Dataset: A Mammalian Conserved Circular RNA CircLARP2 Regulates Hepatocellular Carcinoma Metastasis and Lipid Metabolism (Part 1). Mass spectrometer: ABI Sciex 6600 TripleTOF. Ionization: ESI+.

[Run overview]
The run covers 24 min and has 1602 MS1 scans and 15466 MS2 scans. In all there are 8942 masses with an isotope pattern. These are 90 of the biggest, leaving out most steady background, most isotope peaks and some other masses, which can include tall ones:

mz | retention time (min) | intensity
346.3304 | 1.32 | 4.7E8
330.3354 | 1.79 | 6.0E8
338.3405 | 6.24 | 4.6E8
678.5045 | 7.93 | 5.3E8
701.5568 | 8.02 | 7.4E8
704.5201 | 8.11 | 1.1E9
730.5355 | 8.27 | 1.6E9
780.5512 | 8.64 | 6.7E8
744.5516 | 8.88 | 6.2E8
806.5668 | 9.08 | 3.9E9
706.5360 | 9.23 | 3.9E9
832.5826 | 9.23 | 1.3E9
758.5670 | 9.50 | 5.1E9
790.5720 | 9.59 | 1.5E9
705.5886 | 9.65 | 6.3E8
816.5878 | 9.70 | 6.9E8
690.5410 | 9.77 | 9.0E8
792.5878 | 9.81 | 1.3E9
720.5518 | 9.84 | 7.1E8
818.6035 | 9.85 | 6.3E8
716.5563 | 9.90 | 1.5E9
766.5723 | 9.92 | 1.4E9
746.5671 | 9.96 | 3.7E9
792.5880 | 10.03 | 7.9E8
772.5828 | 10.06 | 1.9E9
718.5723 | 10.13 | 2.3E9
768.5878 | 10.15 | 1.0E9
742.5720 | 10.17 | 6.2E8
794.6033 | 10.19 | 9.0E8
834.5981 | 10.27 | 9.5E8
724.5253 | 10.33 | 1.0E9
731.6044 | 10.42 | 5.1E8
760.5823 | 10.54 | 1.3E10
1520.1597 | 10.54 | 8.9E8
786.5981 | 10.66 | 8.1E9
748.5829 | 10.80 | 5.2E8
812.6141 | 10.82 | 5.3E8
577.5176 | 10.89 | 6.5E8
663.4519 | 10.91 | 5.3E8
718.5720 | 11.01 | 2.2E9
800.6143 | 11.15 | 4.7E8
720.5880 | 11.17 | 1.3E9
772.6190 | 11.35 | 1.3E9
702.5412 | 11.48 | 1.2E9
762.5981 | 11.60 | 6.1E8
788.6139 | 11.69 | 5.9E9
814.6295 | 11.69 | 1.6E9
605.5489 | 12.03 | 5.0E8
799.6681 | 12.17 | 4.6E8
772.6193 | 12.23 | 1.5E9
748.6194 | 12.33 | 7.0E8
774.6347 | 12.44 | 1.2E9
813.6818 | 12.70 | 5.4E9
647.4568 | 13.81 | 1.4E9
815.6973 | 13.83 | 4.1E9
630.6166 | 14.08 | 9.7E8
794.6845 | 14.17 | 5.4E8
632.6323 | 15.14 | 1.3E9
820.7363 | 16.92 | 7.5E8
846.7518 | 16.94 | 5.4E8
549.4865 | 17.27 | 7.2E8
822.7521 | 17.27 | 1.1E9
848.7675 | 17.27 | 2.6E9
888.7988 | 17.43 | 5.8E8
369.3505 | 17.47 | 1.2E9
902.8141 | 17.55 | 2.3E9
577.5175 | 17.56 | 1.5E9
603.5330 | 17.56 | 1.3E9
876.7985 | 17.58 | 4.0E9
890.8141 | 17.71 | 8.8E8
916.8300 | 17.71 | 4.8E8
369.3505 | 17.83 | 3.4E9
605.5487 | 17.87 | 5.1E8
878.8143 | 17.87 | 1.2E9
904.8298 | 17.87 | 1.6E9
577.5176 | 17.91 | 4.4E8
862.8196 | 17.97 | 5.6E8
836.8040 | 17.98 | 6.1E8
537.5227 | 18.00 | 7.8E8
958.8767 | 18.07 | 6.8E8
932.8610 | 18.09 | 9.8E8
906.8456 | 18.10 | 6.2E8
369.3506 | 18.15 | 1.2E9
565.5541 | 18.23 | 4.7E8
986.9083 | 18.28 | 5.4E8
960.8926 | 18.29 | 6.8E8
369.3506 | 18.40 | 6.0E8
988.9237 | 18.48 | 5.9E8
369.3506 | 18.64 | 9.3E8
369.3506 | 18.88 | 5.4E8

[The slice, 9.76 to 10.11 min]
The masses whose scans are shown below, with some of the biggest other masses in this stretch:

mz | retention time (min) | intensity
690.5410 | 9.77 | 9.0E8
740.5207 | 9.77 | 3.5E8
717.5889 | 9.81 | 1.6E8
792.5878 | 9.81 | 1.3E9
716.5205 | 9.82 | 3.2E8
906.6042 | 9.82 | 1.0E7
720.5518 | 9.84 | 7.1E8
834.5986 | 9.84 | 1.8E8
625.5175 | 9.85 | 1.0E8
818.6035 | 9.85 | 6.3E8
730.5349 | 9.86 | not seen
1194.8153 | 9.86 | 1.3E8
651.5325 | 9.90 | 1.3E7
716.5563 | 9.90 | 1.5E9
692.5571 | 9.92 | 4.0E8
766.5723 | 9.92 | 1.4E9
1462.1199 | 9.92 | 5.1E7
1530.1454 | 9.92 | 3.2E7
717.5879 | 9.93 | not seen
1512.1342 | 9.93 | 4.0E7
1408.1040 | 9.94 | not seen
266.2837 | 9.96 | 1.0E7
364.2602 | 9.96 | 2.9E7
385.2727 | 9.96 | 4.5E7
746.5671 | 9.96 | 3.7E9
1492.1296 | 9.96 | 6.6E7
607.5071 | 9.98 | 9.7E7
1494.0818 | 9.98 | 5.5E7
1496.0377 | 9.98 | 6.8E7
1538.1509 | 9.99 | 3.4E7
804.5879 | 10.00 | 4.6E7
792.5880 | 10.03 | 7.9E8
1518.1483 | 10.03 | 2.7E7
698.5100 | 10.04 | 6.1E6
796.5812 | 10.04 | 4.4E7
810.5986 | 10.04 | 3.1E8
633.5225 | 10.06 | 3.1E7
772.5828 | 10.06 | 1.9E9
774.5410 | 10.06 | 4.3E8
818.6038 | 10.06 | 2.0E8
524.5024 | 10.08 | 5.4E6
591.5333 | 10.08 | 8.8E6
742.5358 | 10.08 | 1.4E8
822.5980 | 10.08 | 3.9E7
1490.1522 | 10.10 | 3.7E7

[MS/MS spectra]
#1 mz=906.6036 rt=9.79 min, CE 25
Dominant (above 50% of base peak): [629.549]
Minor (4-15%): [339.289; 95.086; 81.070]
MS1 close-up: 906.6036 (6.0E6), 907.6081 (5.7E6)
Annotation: Peaks explained: 629.549 C41H73O4+, 339.289 C21H39O3+. phosphatidylinositol; PI 38:3; C47H85O13P; [M+NH4]+.

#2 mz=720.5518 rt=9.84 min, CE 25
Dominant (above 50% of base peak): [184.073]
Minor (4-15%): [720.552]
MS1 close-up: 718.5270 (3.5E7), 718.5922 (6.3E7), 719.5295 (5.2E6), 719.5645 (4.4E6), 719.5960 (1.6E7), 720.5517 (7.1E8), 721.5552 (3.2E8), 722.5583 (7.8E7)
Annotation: The ion is C39H79NO8P+.

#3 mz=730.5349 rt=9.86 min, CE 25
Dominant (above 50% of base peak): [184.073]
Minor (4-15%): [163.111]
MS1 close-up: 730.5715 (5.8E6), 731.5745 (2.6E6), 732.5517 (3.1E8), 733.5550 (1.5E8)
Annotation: Assigned product ions: 184.073 C5H15NO4P+, 163.111 C11H15O+. [M+H]+ of PC 32:2, C40H76NO8P (rule-based lipid annotation). Only the total of carbons and double bonds is known.

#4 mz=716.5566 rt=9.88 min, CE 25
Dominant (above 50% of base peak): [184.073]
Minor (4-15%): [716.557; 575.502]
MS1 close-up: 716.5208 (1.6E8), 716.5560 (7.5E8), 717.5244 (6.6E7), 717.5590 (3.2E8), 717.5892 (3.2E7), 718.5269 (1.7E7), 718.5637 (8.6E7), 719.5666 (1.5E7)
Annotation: Fragments: 575.502 C37H67O4+, 184.073 C5H15NO4P+. C40H79NO7P+; most likely C40H78NO7P as [M+H]+. No structure assigned. Likely class: Glycerophospholipids.

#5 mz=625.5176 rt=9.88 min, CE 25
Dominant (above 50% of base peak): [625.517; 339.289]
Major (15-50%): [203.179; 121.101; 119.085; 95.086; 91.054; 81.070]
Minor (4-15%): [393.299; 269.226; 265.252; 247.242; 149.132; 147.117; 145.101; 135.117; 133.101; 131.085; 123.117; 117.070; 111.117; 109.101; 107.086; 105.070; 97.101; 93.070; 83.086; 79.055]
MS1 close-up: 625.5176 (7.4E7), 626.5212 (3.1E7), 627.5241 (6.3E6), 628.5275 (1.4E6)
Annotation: Assigned product ions: 339.289 C21H39O3+, 203.179 C15H23+, 121.101 C9H13+, 119.085 C9H11+, 95.086 C7H11+, 81.070 C6H9+. The ion is C41H69O4+. Likely class: Glycerolipids.

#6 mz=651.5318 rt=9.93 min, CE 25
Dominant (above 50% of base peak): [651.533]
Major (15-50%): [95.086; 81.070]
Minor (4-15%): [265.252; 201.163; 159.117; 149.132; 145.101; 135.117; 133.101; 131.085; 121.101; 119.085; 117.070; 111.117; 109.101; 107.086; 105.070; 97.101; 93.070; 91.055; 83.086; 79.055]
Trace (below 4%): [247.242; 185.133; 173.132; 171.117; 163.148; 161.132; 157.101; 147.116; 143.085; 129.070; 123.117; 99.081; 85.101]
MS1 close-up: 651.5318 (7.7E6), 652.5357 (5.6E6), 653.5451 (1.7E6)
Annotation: Peaks explained: 95.086 C7H11+, 81.070 C6H9+. Best ion formula, uncertain: C43H71O4+.

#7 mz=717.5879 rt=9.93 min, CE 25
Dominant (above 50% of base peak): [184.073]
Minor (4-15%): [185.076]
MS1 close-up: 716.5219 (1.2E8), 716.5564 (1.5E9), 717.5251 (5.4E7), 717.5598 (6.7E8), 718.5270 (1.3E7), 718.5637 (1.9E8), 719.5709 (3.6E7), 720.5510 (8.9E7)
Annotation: sphingomyelin; SM 35:1;O2; C40H81N2O6P; [M+H]+. Only the total of carbons and double bonds is known.

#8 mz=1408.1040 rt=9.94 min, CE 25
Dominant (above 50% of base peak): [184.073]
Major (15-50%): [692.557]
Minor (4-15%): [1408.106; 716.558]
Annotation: Lipid PC O-31:1 (C39H78NO7P, [2M+H]+); chains and positions are not fixed. This ion alone may not settle the call.

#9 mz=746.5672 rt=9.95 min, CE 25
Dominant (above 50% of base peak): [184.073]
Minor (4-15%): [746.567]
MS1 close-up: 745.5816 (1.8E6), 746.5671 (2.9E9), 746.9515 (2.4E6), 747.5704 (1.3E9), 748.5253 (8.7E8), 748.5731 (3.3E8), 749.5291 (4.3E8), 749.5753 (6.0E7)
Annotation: C41H81NO8P+; most likely C41H80NO8P as [M+H]+. No structure assigned.

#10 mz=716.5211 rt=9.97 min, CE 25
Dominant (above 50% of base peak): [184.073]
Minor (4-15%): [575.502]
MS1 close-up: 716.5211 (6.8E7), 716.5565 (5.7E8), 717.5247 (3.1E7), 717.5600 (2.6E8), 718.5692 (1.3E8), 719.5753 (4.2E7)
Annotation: C39H75NO8P+; most likely C39H74NO8P as [M+H]+. No structure assigned.

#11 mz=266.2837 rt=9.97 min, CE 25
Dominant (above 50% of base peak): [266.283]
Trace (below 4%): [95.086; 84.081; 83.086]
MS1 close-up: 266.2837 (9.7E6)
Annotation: Assigned product ions: 95.086 C7H11+, 84.081 C5H10N+, 83.086 C6H11+. The ion is C18H36N+.

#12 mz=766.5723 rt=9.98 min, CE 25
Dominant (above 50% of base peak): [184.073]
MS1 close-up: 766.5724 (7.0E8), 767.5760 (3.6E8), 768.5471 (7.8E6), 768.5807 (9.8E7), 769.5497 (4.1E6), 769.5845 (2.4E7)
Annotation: The ion is C44H81NO7P+.

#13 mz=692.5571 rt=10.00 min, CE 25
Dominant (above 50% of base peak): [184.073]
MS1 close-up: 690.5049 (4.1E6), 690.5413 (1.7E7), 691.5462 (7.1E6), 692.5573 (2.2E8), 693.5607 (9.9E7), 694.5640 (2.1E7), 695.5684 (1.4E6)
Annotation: Lipid PC O-30:0 (C38H78NO7P, [M+H]+); chains and positions are not fixed.

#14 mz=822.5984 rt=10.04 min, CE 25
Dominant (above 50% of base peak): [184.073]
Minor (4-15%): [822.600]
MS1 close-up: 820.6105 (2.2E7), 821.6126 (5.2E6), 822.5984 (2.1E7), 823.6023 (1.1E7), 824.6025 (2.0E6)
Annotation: Best ion formula, uncertain: C47H85NO8P+.

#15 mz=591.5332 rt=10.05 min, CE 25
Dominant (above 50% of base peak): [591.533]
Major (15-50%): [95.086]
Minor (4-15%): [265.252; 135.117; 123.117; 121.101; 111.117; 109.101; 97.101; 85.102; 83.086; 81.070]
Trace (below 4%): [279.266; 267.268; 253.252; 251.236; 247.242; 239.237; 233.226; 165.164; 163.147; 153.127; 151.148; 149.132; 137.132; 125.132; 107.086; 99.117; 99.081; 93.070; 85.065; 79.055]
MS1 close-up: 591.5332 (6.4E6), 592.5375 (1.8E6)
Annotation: Assigned product ions: 109.101 C8H13+, 95.086 C7H11+, 83.086 C6H11+, 81.070 C6H9+. C38H71O4+; most likely C38H72O5 as [M+H-H2O]+. No structure assigned.

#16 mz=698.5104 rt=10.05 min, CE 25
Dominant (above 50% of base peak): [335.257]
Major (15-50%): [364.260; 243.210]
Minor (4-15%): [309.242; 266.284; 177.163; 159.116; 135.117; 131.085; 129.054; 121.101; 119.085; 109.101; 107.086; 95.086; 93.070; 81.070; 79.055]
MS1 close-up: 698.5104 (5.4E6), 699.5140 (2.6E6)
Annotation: Assigned ions: 364.260 C18H39NO4P+, 335.257 C21H35O3+. The ion is C39H73NO7P+. Likely class: Glycerophospholipids.

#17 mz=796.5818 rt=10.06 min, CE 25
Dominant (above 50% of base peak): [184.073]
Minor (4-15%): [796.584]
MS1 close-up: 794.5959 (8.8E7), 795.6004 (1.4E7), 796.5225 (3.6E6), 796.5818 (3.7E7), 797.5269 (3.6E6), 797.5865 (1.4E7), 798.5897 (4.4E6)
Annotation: The ion is C45H83NO8P+.

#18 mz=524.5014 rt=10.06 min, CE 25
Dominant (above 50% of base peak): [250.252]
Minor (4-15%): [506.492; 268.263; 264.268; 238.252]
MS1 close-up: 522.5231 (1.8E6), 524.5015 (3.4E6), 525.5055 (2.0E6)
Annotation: Assigned product ions: 506.492 C33H64NO2+, 268.263 C17H34NO+, 264.268 C18H34N+, 250.252 C17H32N+. C33H66NO3+; most likely C33H65NO3 as [M+H]+. No structure assigned. Likely class: Sphingolipids.

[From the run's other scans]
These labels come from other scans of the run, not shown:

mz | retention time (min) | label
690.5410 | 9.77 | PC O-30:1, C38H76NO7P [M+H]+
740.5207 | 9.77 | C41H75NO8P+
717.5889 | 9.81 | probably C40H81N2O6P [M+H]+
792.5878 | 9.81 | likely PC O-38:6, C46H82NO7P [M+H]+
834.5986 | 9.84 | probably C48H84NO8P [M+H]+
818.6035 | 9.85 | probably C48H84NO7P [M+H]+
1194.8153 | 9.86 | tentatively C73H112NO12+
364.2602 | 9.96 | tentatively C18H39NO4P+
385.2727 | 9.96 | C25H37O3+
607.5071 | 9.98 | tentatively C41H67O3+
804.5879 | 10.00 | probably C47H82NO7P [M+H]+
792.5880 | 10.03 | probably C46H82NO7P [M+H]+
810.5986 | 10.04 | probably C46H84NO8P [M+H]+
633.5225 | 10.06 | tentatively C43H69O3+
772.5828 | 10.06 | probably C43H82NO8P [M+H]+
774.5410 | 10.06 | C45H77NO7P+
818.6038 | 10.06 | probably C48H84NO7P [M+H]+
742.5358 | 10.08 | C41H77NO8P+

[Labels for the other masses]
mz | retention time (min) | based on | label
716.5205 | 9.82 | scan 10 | probably C39H74NO8P [M+H]+
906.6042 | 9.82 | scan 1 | PI 38:3, C47H85O13P [M+NH4]+
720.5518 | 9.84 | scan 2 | C39H79NO8P+
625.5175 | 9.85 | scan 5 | C41H69O4+
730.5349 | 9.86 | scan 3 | PC 32:2, C40H76NO8P [M+H]+ (not in the survey scan, so doubtful)
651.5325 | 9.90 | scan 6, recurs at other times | tentatively C43H71O4+ (perhaps background, or a peak's tail)
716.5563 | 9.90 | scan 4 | probably C40H78NO7P [M+H]+
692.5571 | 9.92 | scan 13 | PC O-30:0, C38H78NO7P [M+H]+
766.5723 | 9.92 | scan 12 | C44H81NO7P+
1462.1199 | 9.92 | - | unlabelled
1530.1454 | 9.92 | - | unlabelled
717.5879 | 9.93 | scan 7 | SM 35:1;O2, C40H81N2O6P [M+H]+ (not in the survey scan, so doubtful)
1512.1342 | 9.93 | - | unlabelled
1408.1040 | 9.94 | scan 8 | likely PC O-31:1, C39H78NO7P [2M+H]+ (not in the survey scan, so doubtful)
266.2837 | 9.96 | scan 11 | C18H36N+
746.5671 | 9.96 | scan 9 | probably C41H80NO8P [M+H]+
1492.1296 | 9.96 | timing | probably [2M+H]+ of the molecule that gives 746.5671 (C41H80NO8P)
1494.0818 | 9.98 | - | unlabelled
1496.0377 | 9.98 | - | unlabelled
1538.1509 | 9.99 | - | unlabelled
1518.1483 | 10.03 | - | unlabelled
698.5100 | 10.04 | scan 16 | C39H73NO7P+
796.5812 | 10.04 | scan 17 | C45H83NO8P+
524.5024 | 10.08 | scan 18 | probably C33H65NO3 [M+H]+
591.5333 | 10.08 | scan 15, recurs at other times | probably C38H72O5 [M+H-H2O]+ (perhaps background, or a peak's tail)
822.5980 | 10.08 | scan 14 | tentatively C47H85NO8P+
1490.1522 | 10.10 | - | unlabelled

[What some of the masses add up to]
- At 9.96 min, 2 masses probably come from one molecule, C41H80NO8P: 746.5671 [M+H]+ and 1492.1296 [2M+H]+.